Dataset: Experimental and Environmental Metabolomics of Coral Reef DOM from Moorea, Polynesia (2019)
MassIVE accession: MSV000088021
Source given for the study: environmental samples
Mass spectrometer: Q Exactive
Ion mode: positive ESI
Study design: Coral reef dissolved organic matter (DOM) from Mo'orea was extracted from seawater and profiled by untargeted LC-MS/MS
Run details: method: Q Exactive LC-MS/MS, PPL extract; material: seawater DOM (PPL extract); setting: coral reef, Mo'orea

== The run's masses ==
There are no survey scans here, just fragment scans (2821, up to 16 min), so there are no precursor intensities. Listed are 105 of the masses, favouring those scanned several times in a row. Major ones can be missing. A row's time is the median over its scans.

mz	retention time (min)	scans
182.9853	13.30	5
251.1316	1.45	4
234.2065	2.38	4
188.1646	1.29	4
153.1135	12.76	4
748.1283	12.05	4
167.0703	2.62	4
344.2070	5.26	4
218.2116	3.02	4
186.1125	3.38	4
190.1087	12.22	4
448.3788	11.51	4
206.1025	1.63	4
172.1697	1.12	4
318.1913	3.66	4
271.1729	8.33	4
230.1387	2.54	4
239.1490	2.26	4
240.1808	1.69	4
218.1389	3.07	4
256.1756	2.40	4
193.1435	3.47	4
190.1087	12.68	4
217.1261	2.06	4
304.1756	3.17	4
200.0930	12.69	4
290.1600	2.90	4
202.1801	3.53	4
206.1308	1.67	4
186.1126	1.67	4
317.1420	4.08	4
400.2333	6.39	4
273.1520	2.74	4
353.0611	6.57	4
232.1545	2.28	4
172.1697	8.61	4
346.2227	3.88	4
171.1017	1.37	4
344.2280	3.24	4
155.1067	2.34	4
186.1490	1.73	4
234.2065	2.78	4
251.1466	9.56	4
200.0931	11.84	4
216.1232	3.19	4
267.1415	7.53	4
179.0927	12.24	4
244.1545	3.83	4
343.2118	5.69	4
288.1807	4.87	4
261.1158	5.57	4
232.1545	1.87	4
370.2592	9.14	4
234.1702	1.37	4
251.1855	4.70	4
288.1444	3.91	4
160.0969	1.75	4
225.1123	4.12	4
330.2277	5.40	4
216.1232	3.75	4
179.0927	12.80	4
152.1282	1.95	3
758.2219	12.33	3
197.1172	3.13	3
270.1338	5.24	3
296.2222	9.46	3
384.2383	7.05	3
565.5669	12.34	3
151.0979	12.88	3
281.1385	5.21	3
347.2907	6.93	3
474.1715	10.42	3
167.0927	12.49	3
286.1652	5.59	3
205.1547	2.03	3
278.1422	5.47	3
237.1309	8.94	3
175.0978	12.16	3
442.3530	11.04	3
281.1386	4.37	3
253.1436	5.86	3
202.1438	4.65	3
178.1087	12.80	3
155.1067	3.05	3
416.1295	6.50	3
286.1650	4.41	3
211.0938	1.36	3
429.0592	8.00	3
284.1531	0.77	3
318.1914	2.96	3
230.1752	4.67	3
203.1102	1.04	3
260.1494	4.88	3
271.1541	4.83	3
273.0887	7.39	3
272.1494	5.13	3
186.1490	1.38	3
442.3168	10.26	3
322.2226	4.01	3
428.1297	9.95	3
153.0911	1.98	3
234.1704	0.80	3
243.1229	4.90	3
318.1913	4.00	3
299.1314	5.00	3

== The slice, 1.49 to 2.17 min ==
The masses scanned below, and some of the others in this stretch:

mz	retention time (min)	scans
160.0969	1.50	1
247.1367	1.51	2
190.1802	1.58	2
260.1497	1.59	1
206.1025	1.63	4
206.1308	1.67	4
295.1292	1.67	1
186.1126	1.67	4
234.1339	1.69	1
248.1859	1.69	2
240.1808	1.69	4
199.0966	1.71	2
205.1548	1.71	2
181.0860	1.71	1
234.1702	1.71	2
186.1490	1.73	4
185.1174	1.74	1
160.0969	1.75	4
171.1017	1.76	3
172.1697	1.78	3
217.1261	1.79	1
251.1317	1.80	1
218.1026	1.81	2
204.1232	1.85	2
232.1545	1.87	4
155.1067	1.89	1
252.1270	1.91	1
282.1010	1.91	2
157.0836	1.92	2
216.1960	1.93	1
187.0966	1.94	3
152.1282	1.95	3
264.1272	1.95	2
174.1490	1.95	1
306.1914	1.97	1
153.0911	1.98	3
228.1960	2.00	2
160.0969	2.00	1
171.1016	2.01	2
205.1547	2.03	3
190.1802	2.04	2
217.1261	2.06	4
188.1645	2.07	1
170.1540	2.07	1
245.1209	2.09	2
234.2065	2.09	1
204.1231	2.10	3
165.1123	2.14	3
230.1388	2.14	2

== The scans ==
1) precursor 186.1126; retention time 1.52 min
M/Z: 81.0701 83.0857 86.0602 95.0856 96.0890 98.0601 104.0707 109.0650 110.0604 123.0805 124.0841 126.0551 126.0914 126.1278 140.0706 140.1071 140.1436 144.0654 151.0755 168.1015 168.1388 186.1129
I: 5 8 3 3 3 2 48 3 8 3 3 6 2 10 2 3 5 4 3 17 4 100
Assigned ions: 168.1015 C9H14NO2+, 104.0707 C4H10NO2+, 83.0857 C6H11+. The ion is C9H16NO3+.

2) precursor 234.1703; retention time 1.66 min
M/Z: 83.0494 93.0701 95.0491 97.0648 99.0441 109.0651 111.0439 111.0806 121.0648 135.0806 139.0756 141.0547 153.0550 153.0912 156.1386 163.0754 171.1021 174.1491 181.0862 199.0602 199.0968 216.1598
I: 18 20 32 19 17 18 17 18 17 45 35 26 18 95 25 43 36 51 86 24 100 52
Mass differences fit H2O to 216.1598, C2H4O2 to 174.1491. Peaks explained: 216.1598 C11H22NO3+, 174.1491 C9H20NO2+, 171.1021 C9H15O3+, 153.0912 C9H13O2+, 139.0756 C8H11O2+, 95.0491 C6H7O+. C11H24NO4+; most likely C11H23NO4 as [M+H]+. No structure assigned.

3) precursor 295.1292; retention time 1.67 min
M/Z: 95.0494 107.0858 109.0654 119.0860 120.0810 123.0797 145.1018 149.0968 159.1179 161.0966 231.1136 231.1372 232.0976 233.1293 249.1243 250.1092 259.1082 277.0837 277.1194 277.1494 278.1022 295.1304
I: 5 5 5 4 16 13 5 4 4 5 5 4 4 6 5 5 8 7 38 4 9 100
Fragment formulas: 278.1022 C14H16NO5+, 277.1194 C14H17N2O4+, 259.1082 C14H15N2O3+, 120.0810 C8H10N+. The ion is C14H19N2O5+.

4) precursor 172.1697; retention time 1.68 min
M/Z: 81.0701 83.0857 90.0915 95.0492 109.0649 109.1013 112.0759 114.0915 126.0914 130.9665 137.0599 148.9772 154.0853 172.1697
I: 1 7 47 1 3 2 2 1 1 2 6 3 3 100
Fragment formulas: 109.1013 C8H13+, 90.0915 C4H12NO+, 83.0857 C6H11+. C10H22NO+; most likely C10H21NO as [M+H]+. No structure assigned.

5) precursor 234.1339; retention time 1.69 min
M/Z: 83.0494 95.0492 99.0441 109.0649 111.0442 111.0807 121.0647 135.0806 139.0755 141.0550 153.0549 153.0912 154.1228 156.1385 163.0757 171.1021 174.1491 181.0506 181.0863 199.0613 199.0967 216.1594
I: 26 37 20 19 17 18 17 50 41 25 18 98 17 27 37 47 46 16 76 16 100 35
The ion is C10H20NO5+.

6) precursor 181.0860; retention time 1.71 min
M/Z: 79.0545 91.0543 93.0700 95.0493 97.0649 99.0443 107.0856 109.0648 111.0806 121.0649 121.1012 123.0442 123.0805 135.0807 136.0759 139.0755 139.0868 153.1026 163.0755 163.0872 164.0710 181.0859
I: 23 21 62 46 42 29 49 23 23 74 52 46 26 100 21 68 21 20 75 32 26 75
Peaks explained: 163.0755 C10H11O2+, 139.0755 C8H11O2+, 121.0649 C8H9O+, 93.0700 C7H9+. The ion is C10H13O3+.

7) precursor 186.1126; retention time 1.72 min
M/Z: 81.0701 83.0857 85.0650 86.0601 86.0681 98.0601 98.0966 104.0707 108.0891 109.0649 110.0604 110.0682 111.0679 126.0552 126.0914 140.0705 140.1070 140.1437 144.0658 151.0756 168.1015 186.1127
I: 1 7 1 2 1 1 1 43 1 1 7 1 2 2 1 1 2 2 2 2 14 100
Assigned ions: 168.1015 C9H14NO2+, 126.0552 C6H8NO2+, 110.0604 C6H8NO+, 104.0707 C4H10NO2+, 86.0601 C4H8NO+, 83.0857 C6H11+. The ion is C9H16NO3+.

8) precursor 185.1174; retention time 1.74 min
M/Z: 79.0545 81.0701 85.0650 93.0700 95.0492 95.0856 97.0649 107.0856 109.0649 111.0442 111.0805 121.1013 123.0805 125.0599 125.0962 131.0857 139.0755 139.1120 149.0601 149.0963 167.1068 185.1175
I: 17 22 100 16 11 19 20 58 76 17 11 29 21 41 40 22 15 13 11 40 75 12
Fragment formulas: 167.1068 C10H15O2+, 125.0962 C8H13O+, 125.0599 C7H9O2+, 109.0649 C7H9O+, 107.0856 C8H11+, 85.0650 C5H9O+. The ion is C10H17O3+.

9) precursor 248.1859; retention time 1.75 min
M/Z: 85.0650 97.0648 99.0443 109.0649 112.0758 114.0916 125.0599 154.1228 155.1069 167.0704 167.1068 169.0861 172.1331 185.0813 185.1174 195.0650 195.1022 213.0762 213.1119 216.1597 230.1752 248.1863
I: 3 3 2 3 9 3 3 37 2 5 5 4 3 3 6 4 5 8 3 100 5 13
Fragment formulas: 216.1597 C11H22NO3+, 185.1174 C10H17O3+, 154.1228 C9H16NO+, 112.0758 C6H10NO+. The ion is C12H26NO4+.

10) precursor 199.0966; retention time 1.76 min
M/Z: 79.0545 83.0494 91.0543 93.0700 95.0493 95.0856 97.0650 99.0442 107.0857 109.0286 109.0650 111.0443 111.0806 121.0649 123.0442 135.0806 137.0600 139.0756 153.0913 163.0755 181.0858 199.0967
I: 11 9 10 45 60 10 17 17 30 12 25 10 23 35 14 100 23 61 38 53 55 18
Peaks explained: 181.0858 C10H13O3+, 163.0755 C10H11O2+, 153.0913 C9H13O2+, 139.0756 C8H11O2+, 95.0493 C6H7O+, 93.0700 C7H9+. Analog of Hydroxyphenyllactic acid (O=C(O)C(O)Cc1ccc(O)cc1); mass difference +16.0313, +CH4. Likely C10H14O4, observed as [M+H]+. The scaffold is a hypothesis.

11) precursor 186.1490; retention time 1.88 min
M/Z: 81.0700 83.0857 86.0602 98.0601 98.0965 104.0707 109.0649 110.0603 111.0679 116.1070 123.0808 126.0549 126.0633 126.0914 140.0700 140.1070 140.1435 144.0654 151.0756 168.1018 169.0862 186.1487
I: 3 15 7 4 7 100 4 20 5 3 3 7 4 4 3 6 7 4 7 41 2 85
Fragment formulas: 104.0707 C4H10NO2+, 83.0857 C6H11+. C10H20NO2+; most likely C10H19NO2 as [M+H]+. No structure assigned.

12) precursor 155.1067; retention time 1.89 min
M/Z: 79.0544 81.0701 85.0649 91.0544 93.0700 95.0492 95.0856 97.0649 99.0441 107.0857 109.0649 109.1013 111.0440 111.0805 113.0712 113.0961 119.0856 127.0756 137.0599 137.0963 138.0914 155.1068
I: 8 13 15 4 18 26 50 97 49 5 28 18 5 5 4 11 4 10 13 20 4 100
Assigned ions: 137.0963 C9H13O+, 109.0649 C7H9O+, 99.0441 C5H7O2+, 97.0649 C6H9O+, 95.0856 C7H11+, 95.0492 C6H7O+. The ion is C9H15O2+.

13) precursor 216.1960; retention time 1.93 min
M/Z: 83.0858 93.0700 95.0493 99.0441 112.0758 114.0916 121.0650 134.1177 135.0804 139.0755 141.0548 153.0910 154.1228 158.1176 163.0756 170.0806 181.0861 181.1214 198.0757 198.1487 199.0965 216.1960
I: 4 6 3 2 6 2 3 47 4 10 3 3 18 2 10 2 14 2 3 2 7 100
C12H26NO2+; most likely C12H25NO2 as [M+H]+. No structure assigned.

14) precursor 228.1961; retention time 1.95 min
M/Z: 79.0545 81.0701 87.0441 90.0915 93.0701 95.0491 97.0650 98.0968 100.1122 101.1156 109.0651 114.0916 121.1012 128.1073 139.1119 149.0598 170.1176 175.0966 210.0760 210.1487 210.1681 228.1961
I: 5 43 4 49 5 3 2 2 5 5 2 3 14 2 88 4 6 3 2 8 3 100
Peaks explained: 170.1176 C9H16NO2+, 139.1119 C9H15O+, 100.1122 C6H14N+, 93.0701 C7H9+, 90.0915 C4H12NO+, 81.0701 C6H9+. C13H26NO2+; most likely C13H25NO2 as [M+H]+. No structure assigned.

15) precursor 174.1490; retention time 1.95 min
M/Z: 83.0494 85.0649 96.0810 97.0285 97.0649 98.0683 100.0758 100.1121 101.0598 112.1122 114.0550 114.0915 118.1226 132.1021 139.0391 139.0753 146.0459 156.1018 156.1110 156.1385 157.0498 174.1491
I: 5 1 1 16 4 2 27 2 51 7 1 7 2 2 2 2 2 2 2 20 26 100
The ion is C9H20NO2+.

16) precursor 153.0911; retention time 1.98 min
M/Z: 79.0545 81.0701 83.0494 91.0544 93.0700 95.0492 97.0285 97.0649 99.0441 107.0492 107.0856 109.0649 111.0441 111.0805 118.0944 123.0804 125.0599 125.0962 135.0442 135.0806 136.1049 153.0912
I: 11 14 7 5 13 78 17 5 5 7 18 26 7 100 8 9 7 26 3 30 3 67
Fragment formulas: 125.0962 C8H13O+, 111.0805 C7H11O+, 109.0649 C7H9O+, 107.0856 C8H11+, 97.0285 C5H5O2+, 95.0492 C6H7O+. The ion is C9H13O2+.

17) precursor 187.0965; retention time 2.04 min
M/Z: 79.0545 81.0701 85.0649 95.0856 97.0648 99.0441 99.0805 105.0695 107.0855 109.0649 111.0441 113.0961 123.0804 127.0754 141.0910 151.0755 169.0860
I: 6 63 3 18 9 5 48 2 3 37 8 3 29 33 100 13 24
Fragment formulas: 141.0910 C8H13O2+, 109.0649 C7H9O+, 99.0805 C6H11O+, 81.0701 C6H9+. The ion is C9H15O4+.

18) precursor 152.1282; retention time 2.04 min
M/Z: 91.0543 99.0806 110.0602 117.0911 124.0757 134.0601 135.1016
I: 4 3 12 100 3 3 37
Peaks explained: 135.1016 C6H15O3+, 117.0911 C6H13O2+. C6H18NO3+; most likely C6H14O3 as [M+NH4]+. No structure assigned.
Candidates for C6H14O3 [M+NH4]+, with the chance of each:
  Trimethylolpropane, CCC(CO)(CO)CO 25%
  1,1'-oxydi-2-propanol, CC(O)COCC(C)O 13%
  3-(3-hydroxypropoxy)propan-1-ol, OCCCOCCCO 3%
  not listed 59%

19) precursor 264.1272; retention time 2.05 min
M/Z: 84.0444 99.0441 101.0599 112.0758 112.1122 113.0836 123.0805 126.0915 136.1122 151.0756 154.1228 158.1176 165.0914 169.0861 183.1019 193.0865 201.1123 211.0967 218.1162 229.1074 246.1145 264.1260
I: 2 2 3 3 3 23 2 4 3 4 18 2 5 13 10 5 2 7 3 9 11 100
Ion formula probably C11H22NO4S+. A better scan would help confirm this.

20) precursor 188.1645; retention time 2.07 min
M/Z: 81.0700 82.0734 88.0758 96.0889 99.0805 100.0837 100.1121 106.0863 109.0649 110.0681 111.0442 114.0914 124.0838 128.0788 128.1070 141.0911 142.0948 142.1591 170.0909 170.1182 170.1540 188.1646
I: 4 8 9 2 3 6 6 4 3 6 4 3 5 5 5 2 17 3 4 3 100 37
Mass differences fit H2O to 170.1540. Peaks explained: 170.1540 C10H20NO+, 128.1070 C7H14NO+, 106.0863 C4H12NO2+, 100.1121 C6H14N+, 88.0758 C4H10NO+, 81.0700 C6H9+. C10H22NO2+; most likely C10H21NO2 as [M+H]+. No structure assigned.

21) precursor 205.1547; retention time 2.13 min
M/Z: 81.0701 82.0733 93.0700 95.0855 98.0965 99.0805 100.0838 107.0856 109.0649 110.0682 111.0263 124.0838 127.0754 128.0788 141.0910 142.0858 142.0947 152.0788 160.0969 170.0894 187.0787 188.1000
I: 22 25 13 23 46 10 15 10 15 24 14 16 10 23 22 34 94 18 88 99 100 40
Mass differences fit C2H7N to 160.0969. The ion is C9H21N2O3+. A better scan would help confirm this. Much of the strong signal is not assigned to this ion.

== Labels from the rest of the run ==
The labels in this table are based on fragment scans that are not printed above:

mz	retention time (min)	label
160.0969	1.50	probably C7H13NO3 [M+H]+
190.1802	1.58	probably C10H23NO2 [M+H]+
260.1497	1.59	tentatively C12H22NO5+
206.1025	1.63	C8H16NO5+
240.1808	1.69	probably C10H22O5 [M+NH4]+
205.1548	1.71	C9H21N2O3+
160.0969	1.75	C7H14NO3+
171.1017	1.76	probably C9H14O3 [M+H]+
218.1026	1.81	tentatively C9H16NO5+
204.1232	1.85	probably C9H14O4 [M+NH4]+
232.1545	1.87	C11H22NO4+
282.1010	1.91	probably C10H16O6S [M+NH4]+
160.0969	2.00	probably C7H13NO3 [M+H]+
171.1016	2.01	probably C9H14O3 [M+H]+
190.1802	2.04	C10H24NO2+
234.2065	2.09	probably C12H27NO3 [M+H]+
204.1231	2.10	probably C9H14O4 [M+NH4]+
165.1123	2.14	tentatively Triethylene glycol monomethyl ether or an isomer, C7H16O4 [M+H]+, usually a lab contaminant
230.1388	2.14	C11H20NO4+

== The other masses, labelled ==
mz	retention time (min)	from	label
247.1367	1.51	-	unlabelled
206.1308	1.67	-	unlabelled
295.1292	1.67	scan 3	C14H19N2O5+
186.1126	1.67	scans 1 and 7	C9H16NO3+
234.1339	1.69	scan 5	C10H20NO5+
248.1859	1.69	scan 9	C12H26NO4+
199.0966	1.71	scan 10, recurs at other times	probably C10H14O4 [M+H]+ (perhaps background, or a peak's tail)
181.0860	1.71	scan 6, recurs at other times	C10H13O3+ (perhaps background, or a peak's tail)
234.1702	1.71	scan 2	probably C11H23NO4 [M+H]+
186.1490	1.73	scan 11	probably C10H19NO2 [M+H]+
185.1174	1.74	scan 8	C10H17O3+
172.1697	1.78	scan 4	probably C10H21NO [M+H]+
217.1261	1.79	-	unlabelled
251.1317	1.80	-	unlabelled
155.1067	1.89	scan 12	C9H15O2+
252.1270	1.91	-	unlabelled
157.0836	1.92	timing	probably [M+Na]+ of the molecule that gives 152.1282 (C6H14O3)
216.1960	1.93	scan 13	probably C12H25NO2 [M+H]+
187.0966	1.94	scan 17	C9H15O4+
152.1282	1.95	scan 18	probably C6H14O3 [M+NH4]+
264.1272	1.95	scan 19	tentatively C11H22NO4S+
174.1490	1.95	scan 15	C9H20NO2+
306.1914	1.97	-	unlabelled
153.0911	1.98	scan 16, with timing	probably [M+H-H2O]+ of the molecule that gives 171.1016 (C9H14O3)
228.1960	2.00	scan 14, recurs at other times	probably C13H25NO2 [M+H]+ (perhaps background, or a peak's tail)
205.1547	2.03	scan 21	probably C9H21N2O3+ (the spectrum may be mixed)
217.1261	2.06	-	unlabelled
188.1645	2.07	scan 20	probably C10H21NO2 [M+H]+
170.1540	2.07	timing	probably [M+H-H2O]+ of the molecule that gives 188.1645 (C10H21NO2)
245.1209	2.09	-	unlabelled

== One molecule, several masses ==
- At 1.95 min, 2 masses probably come from one molecule, C6H14O3: 152.1282 [M+NH4]+ and 157.0836 [M+Na]+.
- At 2.01 min, 2 masses probably come from one molecule, C9H14O3: 171.1016 [M+H]+ and 153.0911 [M+H-H2O]+.
- At 2.07 min, 2 masses probably come from one molecule, C10H21NO2: 188.1645 [M+H]+ and 170.1540 [M+H-H2O]+.